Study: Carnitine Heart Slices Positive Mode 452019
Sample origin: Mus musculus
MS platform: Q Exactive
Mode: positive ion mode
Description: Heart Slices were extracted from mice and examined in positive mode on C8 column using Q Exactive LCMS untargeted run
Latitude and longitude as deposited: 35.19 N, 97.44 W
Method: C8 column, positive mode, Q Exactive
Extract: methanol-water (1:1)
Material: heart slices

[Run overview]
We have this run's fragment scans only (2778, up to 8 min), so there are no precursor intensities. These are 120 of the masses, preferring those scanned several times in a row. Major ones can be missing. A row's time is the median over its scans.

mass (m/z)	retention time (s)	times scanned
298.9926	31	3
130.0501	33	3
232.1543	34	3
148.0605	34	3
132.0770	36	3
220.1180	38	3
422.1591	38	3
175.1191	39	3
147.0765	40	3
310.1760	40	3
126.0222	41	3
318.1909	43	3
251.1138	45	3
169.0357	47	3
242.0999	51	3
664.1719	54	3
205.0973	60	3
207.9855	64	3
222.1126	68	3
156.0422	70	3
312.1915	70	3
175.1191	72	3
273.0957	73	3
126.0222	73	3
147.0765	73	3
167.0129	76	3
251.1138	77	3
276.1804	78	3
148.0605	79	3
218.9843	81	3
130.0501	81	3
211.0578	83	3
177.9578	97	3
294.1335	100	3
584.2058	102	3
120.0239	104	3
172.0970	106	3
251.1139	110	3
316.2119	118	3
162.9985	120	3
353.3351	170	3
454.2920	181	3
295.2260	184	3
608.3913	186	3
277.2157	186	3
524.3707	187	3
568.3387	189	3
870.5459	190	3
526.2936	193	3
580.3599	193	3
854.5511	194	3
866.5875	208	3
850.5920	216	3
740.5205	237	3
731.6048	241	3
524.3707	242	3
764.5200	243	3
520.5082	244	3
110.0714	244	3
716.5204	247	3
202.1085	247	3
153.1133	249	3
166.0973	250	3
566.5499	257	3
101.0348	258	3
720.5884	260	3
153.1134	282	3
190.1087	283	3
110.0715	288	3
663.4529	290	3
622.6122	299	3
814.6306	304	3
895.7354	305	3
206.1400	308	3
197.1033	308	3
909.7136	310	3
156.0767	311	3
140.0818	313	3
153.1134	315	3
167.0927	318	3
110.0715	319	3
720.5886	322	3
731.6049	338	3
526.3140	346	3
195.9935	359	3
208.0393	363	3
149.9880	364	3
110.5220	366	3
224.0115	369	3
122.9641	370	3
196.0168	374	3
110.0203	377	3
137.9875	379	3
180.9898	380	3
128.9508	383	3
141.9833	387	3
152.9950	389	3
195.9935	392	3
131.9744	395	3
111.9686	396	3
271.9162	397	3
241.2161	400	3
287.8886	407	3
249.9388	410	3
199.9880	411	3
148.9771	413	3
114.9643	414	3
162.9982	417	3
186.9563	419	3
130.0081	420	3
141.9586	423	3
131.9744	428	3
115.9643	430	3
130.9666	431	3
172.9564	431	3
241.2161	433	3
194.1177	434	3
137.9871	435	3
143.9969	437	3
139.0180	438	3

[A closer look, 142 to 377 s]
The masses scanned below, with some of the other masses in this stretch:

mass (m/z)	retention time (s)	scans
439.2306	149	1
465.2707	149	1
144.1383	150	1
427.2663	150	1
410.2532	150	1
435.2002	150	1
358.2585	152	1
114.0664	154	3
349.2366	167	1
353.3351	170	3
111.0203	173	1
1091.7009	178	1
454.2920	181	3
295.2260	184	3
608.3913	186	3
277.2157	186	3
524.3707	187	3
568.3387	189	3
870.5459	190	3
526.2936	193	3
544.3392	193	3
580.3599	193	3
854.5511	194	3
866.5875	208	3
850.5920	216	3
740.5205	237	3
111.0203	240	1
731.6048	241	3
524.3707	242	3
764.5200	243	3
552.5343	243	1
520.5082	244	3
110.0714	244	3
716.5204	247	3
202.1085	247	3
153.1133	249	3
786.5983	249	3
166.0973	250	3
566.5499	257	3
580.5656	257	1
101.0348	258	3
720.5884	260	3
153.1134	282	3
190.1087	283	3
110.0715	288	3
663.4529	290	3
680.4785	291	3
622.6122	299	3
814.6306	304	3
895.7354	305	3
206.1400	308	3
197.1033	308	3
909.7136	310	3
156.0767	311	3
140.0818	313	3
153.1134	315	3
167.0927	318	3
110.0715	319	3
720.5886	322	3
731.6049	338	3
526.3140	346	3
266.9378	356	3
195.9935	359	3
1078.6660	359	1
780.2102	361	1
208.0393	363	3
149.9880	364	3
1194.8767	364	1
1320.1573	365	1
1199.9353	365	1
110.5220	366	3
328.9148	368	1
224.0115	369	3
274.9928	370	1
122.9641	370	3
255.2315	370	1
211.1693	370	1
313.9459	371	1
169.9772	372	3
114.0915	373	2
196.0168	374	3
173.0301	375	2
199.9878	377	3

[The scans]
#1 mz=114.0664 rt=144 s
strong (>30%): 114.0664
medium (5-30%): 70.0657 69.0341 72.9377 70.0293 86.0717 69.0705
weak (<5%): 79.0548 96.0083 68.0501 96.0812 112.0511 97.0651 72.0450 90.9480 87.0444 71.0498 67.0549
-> Ion formula C4H8N3O+; adduct and structure open. A better scan would help confirm this.

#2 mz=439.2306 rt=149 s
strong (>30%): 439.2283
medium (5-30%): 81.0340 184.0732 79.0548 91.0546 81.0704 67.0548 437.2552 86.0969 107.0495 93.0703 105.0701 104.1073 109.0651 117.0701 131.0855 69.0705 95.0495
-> By mass alone: 131.0855 C10H11+, 117.0701 C9H9+, 109.0651 C7H9O+, 107.0495 C7H7O+, 105.0701 C8H9+, 104.1073 C5H14NO+, 95.0495 C6H7O+, 93.0703 C7H9+, 91.0546 C7H7+, 86.0969 C5H12N+, 81.0704 C6H9+, 81.0340 C5H5O+, 79.0548 C6H7+, 69.0705 C5H9+, 67.0548 C5H7+.

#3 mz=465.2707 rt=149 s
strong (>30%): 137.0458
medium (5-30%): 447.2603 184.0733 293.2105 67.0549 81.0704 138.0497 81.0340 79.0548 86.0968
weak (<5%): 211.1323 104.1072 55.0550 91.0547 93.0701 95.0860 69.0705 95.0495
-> Ranked ion formulas (unconfirmed): C23H37N4O6+, score 0.40. By mass alone: 86.0968 C5H12N+, 81.0704 C6H9+, 81.0340 C5H5O+, 79.0548 C6H7+, 67.0549 C5H7+.

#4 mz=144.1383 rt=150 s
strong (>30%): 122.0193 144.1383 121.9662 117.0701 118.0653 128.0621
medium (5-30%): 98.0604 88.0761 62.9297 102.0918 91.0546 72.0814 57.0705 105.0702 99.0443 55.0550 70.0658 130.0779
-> Ion formula C8H18NO+; adduct and structure open. A better scan would help confirm this. Some main peaks are unassigned, so the spectrum may be mixed.

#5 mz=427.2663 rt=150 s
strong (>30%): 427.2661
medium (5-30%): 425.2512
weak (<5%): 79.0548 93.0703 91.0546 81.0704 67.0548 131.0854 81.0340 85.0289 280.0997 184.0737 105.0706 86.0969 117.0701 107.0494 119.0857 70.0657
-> By mass alone: 131.0854 C10H11+, 119.0857 C9H11+, 117.0701 C9H9+, 107.0494 C7H7O+, 105.0706 C8H9+, 93.0703 C7H9+, 91.0546 C7H7+, 86.0969 C5H12N+, 85.0289 C4H5O2+, 81.0704 C6H9+, 81.0340 C5H5O+, 79.0548 C6H7+, 70.0657 C4H8N+, 67.0548 C5H7+.

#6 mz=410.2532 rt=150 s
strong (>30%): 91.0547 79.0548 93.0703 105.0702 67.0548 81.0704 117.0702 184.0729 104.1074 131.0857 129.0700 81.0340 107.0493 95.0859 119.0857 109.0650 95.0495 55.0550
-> Ranked ion formulas (unconfirmed): C22H36NO6+, score 0.87. Under C22H36NO6+: assigned product ions: 131.0857 C10H11+, 129.0700 C10H9+, 119.0857 C9H11+, 117.0702 C9H9+, 109.0650 C7H9O+, 107.0493 C7H7O+, 105.0702 C8H9+, 95.0859 C7H11+, 95.0495 C6H7O+, 93.0703 C7H9+, 91.0547 C7H7+, 81.0704 C6H9+, 81.0340 C5H5O+, 79.0548 C6H7+, 67.0548 C5H7+, 55.0550 C4H7+.

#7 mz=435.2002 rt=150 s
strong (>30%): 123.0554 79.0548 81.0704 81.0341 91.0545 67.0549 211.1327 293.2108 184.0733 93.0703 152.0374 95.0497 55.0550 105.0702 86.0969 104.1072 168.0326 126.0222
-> By mass alone: 105.0702 C8H9+, 104.1072 C5H14NO+, 95.0497 C6H7O+, 93.0703 C7H9+, 91.0545 C7H7+, 86.0969 C5H12N+, 81.0704 C6H9+, 81.0341 C5H5O+, 79.0548 C6H7+, 67.0549 C5H7+, 55.0550 C4H7+.

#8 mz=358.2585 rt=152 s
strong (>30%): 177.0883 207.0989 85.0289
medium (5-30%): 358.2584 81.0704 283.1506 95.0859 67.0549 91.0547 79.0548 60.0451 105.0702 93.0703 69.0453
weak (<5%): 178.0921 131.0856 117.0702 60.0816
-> Ion formula C19H36NO5+; adduct and structure open. A better scan would help confirm this. Some main peaks are unassigned, so the spectrum may be mixed.

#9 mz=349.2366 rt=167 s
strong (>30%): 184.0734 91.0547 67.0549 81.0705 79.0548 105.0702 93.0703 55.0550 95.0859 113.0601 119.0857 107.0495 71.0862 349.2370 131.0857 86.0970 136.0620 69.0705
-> By mass alone: 131.0857 C10H11+, 119.0857 C9H11+, 113.0601 C6H9O2+, 107.0495 C7H7O+, 105.0702 C8H9+, 95.0859 C7H11+, 93.0703 C7H9+, 91.0547 C7H7+, 86.0970 C5H12N+, 81.0705 C6H9+, 79.0548 C6H7+, 71.0862 C5H11+, 69.0705 C5H9+, 67.0549 C5H7+, 55.0550 C4H7+.

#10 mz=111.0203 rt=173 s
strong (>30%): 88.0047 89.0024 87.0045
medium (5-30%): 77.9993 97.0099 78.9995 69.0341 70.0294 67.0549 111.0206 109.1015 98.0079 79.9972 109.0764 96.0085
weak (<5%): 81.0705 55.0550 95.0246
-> By mass alone: 96.0085 C4H2NO2+.

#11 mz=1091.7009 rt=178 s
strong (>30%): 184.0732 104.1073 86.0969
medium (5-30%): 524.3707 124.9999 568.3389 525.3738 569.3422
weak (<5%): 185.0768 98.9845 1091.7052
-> A weak lead: LPC 20:3, C28H52NO7P, [2M+H]+. Another ion of the same compound would help confirm this. Confidence 0.62.
Assigned peaks: 1091.7052 C56H105N2O14P2+ (precursor); 184.0732 C5H15NO4P+; 124.9999 C2H6O4P+; 104.1073 C5H14NO+; 86.0969 C5H12N+

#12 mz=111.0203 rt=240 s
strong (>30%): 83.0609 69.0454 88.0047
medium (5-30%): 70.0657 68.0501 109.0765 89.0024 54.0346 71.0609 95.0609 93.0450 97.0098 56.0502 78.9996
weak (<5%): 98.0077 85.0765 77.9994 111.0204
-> Unassigned.

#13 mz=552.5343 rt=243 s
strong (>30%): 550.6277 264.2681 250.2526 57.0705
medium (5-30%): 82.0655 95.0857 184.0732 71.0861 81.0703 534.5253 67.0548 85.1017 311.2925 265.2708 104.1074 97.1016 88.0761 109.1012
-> Ion formula C35H70NO3+; adduct and structure open. Confidence 1.00.
Assigned peaks: 534.5253 C35H68NO2+ loss of H2O; 264.2681 C18H34N+; 250.2526 C17H32N+; 109.1012 C8H13+; 104.1074 C5H14NO+; 97.1016 C7H13+; 95.0857 C7H11+; 88.0761 C4H10NO+; 85.1017 C6H13+; 82.0655 C5H8N+; 81.0703 C6H9+; 71.0861 C5H11+; 67.0548 C5H7+; 57.0705 C4H9+

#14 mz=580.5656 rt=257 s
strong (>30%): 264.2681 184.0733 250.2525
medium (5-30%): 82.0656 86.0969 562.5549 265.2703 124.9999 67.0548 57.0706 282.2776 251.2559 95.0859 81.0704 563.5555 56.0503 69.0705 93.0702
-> By mass alone: 95.0859 C7H11+, 93.0702 C7H9+, 86.0969 C5H12N+, 82.0656 C5H8N+, 81.0704 C6H9+, 69.0705 C5H9+, 67.0548 C5H7+, 57.0706 C4H9+, 56.0503 C3H6N+.

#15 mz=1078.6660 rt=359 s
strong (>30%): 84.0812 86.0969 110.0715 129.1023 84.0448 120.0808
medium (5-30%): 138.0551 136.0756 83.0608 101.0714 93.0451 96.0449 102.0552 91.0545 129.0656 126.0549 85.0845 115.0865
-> By mass alone: 129.0656 C5H9N2O2+, 120.0808 C8H10N+, 115.0865 C5H11N2O+, 110.0715 C5H8N3+, 102.0552 C4H8NO2+, 101.0714 C4H9N2O+, 96.0449 C5H6NO+, 93.0451 C5H5N2+, 91.0545 C7H7+, 86.0969 C5H12N+, 84.0812 C5H10N+, 84.0448 C4H6NO+, 83.0608 C4H7N2+.

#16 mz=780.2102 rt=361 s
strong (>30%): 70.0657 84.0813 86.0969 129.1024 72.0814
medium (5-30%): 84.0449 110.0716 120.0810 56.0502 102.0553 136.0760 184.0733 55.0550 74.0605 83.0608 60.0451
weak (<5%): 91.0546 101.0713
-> By mass alone: 120.0810 C8H10N+, 110.0716 C5H8N3+, 102.0553 C4H8NO2+, 86.0969 C5H12N+, 84.0813 C5H10N+, 84.0449 C4H6NO+, 83.0608 C4H7N2+, 74.0605 C3H8NO+, 72.0814 C4H10N+, 70.0657 C4H8N+, 60.0451 C2H6NO+, 56.0502 C3H6N+, 55.0550 C4H7+.

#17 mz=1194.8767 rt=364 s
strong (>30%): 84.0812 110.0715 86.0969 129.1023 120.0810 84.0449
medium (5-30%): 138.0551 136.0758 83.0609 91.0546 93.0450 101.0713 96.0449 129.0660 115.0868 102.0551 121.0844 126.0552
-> By mass alone: 129.0660 C5H9N2O2+, 120.0810 C8H10N+, 115.0868 C5H11N2O+, 110.0715 C5H8N3+, 102.0551 C4H8NO2+, 101.0713 C4H9N2O+, 96.0449 C5H6NO+, 93.0450 C5H5N2+, 91.0546 C7H7+, 86.0969 C5H12N+, 84.0812 C5H10N+, 84.0449 C4H6NO+, 83.0609 C4H7N2+.

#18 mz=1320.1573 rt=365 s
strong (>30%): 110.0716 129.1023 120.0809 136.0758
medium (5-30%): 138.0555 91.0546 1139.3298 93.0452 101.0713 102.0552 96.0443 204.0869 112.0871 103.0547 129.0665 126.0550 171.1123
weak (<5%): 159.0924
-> By mass alone: 138.0555 C7H8NO2+, 129.0665 C5H9N2O2+, 120.0809 C8H10N+, 112.0871 C5H10N3+, 110.0716 C5H8N3+, 103.0547 C8H7+, 102.0552 C4H8NO2+, 101.0713 C4H9N2O+, 93.0452 C5H5N2+, 91.0546 C7H7+.

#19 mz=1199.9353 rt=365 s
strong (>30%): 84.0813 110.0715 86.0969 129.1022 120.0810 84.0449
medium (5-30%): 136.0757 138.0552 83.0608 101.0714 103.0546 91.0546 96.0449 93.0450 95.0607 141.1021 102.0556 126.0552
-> By mass alone: 120.0810 C8H10N+, 110.0715 C5H8N3+, 103.0546 C8H7+, 102.0556 C4H8NO2+, 101.0714 C4H9N2O+, 96.0449 C5H6NO+, 95.0607 C5H7N2+, 93.0450 C5H5N2+, 91.0546 C7H7+, 86.0969 C5H12N+, 84.0813 C5H10N+, 84.0449 C4H6NO+, 83.0608 C4H7N2+.

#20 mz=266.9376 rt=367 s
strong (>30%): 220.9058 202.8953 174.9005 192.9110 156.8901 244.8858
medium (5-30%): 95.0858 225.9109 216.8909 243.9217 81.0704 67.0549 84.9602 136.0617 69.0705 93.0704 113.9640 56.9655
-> Likely inorganic or metal-containing ion. Confidence 0.80.

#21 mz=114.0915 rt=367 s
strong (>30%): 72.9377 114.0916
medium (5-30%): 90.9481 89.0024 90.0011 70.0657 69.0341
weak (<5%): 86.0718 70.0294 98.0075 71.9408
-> Ion formula probably C6H12NO+. Some main peaks are unassigned, so the spectrum may be mixed.

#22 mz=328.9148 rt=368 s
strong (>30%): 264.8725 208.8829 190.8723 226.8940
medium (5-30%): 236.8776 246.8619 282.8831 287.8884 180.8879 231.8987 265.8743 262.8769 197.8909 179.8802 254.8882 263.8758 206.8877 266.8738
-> Likely inorganic or metal-containing ion. Confidence 0.80.

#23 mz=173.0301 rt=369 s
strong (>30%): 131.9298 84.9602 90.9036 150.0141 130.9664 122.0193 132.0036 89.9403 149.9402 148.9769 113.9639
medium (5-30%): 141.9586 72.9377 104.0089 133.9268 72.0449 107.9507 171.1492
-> Likely inorganic or metal-containing ion. Confidence 0.80.

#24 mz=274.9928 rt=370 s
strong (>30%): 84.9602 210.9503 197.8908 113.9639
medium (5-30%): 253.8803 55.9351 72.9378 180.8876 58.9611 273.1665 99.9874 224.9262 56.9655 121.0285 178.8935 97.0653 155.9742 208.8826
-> Likely inorganic or metal-containing ion. Confidence 0.80.

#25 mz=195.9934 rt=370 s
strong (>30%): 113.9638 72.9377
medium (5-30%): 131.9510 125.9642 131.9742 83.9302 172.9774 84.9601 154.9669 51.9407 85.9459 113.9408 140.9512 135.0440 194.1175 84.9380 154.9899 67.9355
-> Likely inorganic or metal-containing ion. Confidence 0.80.

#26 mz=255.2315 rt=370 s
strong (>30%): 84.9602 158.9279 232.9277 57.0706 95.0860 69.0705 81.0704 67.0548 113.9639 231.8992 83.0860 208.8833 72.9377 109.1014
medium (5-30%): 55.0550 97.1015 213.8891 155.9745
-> Ion formula C16H31O2+; adduct and structure open. Some main peaks are unassigned, so the spectrum may be mixed.

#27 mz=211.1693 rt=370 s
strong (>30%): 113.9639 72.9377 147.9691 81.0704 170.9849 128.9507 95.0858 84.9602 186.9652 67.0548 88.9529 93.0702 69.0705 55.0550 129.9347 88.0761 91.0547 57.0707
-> Ion formula probably C13H23O2+. Some main peaks are unassigned, so the spectrum may be mixed.

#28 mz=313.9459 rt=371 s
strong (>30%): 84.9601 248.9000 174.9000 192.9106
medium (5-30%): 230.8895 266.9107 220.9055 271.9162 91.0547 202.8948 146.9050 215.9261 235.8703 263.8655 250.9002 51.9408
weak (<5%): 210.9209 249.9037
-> Likely inorganic or metal-containing ion. Confidence 0.80.

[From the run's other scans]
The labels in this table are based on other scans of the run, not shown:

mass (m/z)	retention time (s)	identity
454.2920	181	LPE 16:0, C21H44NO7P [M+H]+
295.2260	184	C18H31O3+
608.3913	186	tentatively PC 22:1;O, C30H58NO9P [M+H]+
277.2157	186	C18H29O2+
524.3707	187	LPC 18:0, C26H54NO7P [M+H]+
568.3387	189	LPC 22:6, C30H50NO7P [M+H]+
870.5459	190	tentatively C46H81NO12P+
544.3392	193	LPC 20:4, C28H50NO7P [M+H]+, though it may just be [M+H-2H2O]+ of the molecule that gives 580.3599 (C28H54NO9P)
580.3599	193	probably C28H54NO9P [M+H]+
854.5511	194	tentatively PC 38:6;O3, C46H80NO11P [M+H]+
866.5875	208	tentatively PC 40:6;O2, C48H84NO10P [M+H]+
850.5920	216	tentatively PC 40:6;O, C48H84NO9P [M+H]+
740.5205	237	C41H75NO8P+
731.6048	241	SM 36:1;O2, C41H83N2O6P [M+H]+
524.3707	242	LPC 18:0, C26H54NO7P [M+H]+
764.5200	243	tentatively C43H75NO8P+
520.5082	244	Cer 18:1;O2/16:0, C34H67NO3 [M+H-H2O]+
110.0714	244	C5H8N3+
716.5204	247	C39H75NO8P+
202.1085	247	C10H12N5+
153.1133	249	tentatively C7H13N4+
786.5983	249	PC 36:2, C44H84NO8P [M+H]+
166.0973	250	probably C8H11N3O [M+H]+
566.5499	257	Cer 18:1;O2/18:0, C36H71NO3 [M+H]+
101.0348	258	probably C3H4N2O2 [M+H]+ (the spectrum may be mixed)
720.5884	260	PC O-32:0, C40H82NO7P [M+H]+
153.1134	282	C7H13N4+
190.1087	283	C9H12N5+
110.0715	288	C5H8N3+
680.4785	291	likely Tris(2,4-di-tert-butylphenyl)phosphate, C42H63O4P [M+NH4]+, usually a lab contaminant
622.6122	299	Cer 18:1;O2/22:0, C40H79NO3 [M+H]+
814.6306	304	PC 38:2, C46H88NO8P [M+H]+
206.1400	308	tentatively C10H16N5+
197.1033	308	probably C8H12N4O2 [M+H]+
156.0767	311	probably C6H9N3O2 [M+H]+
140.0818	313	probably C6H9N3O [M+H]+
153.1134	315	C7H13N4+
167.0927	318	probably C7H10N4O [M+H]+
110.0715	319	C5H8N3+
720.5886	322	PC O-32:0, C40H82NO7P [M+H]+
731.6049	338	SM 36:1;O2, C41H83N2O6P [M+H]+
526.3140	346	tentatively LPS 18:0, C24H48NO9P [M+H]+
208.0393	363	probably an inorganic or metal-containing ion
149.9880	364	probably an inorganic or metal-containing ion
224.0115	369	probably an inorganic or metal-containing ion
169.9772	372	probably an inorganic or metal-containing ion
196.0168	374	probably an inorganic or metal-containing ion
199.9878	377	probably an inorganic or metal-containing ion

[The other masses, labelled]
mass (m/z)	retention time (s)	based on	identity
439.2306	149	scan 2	unknown
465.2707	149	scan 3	unknown
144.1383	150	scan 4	probably C8H18NO+ (the spectrum may be mixed)
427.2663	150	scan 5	unknown
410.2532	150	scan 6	unknown
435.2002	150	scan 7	unknown
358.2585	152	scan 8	probably C19H36NO5+ (the spectrum may be mixed)
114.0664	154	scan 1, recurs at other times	probably C4H8N3O+ (perhaps background, or a peak's tail)
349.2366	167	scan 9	unknown
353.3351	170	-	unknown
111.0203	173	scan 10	unknown
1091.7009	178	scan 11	tentatively LPC 20:3, C28H52NO7P [2M+H]+
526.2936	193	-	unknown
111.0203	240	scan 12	unknown
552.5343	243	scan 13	C35H70NO3+
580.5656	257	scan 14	unknown
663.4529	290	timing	probably [M+H]+ of the molecule that gives 680.4785 (likely Tris(2,4-di-tert-butylphenyl)phosphate), usually a lab contaminant
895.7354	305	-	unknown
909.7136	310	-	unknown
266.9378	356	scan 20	probably an inorganic or metal-containing ion
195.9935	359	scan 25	probably an inorganic or metal-containing ion
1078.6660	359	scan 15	unknown
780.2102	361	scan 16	unknown
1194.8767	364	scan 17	unknown
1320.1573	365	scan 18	unknown
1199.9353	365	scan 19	unknown
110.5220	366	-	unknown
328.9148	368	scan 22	probably an inorganic or metal-containing ion
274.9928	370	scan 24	probably an inorganic or metal-containing ion
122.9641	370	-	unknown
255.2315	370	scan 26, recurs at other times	probably C16H31O2+ (the spectrum may be mixed) (perhaps background, or a peak's tail)
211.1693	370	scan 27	tentatively C13H23O2+ (the spectrum may be mixed)
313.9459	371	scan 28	probably an inorganic or metal-containing ion
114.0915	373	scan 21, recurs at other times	tentatively C6H12NO+ (the spectrum may be mixed) (perhaps background, or a peak's tail)
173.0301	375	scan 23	probably an inorganic or metal-containing ion

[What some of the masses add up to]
- At 291 s, 2 masses probably come from one molecule, likely Tris(2,4-di-tert-butylphenyl)phosphate (C42H63O4P), usually a lab contaminant: 680.4785 [M+NH4]+ and 663.4529 [M+H]+.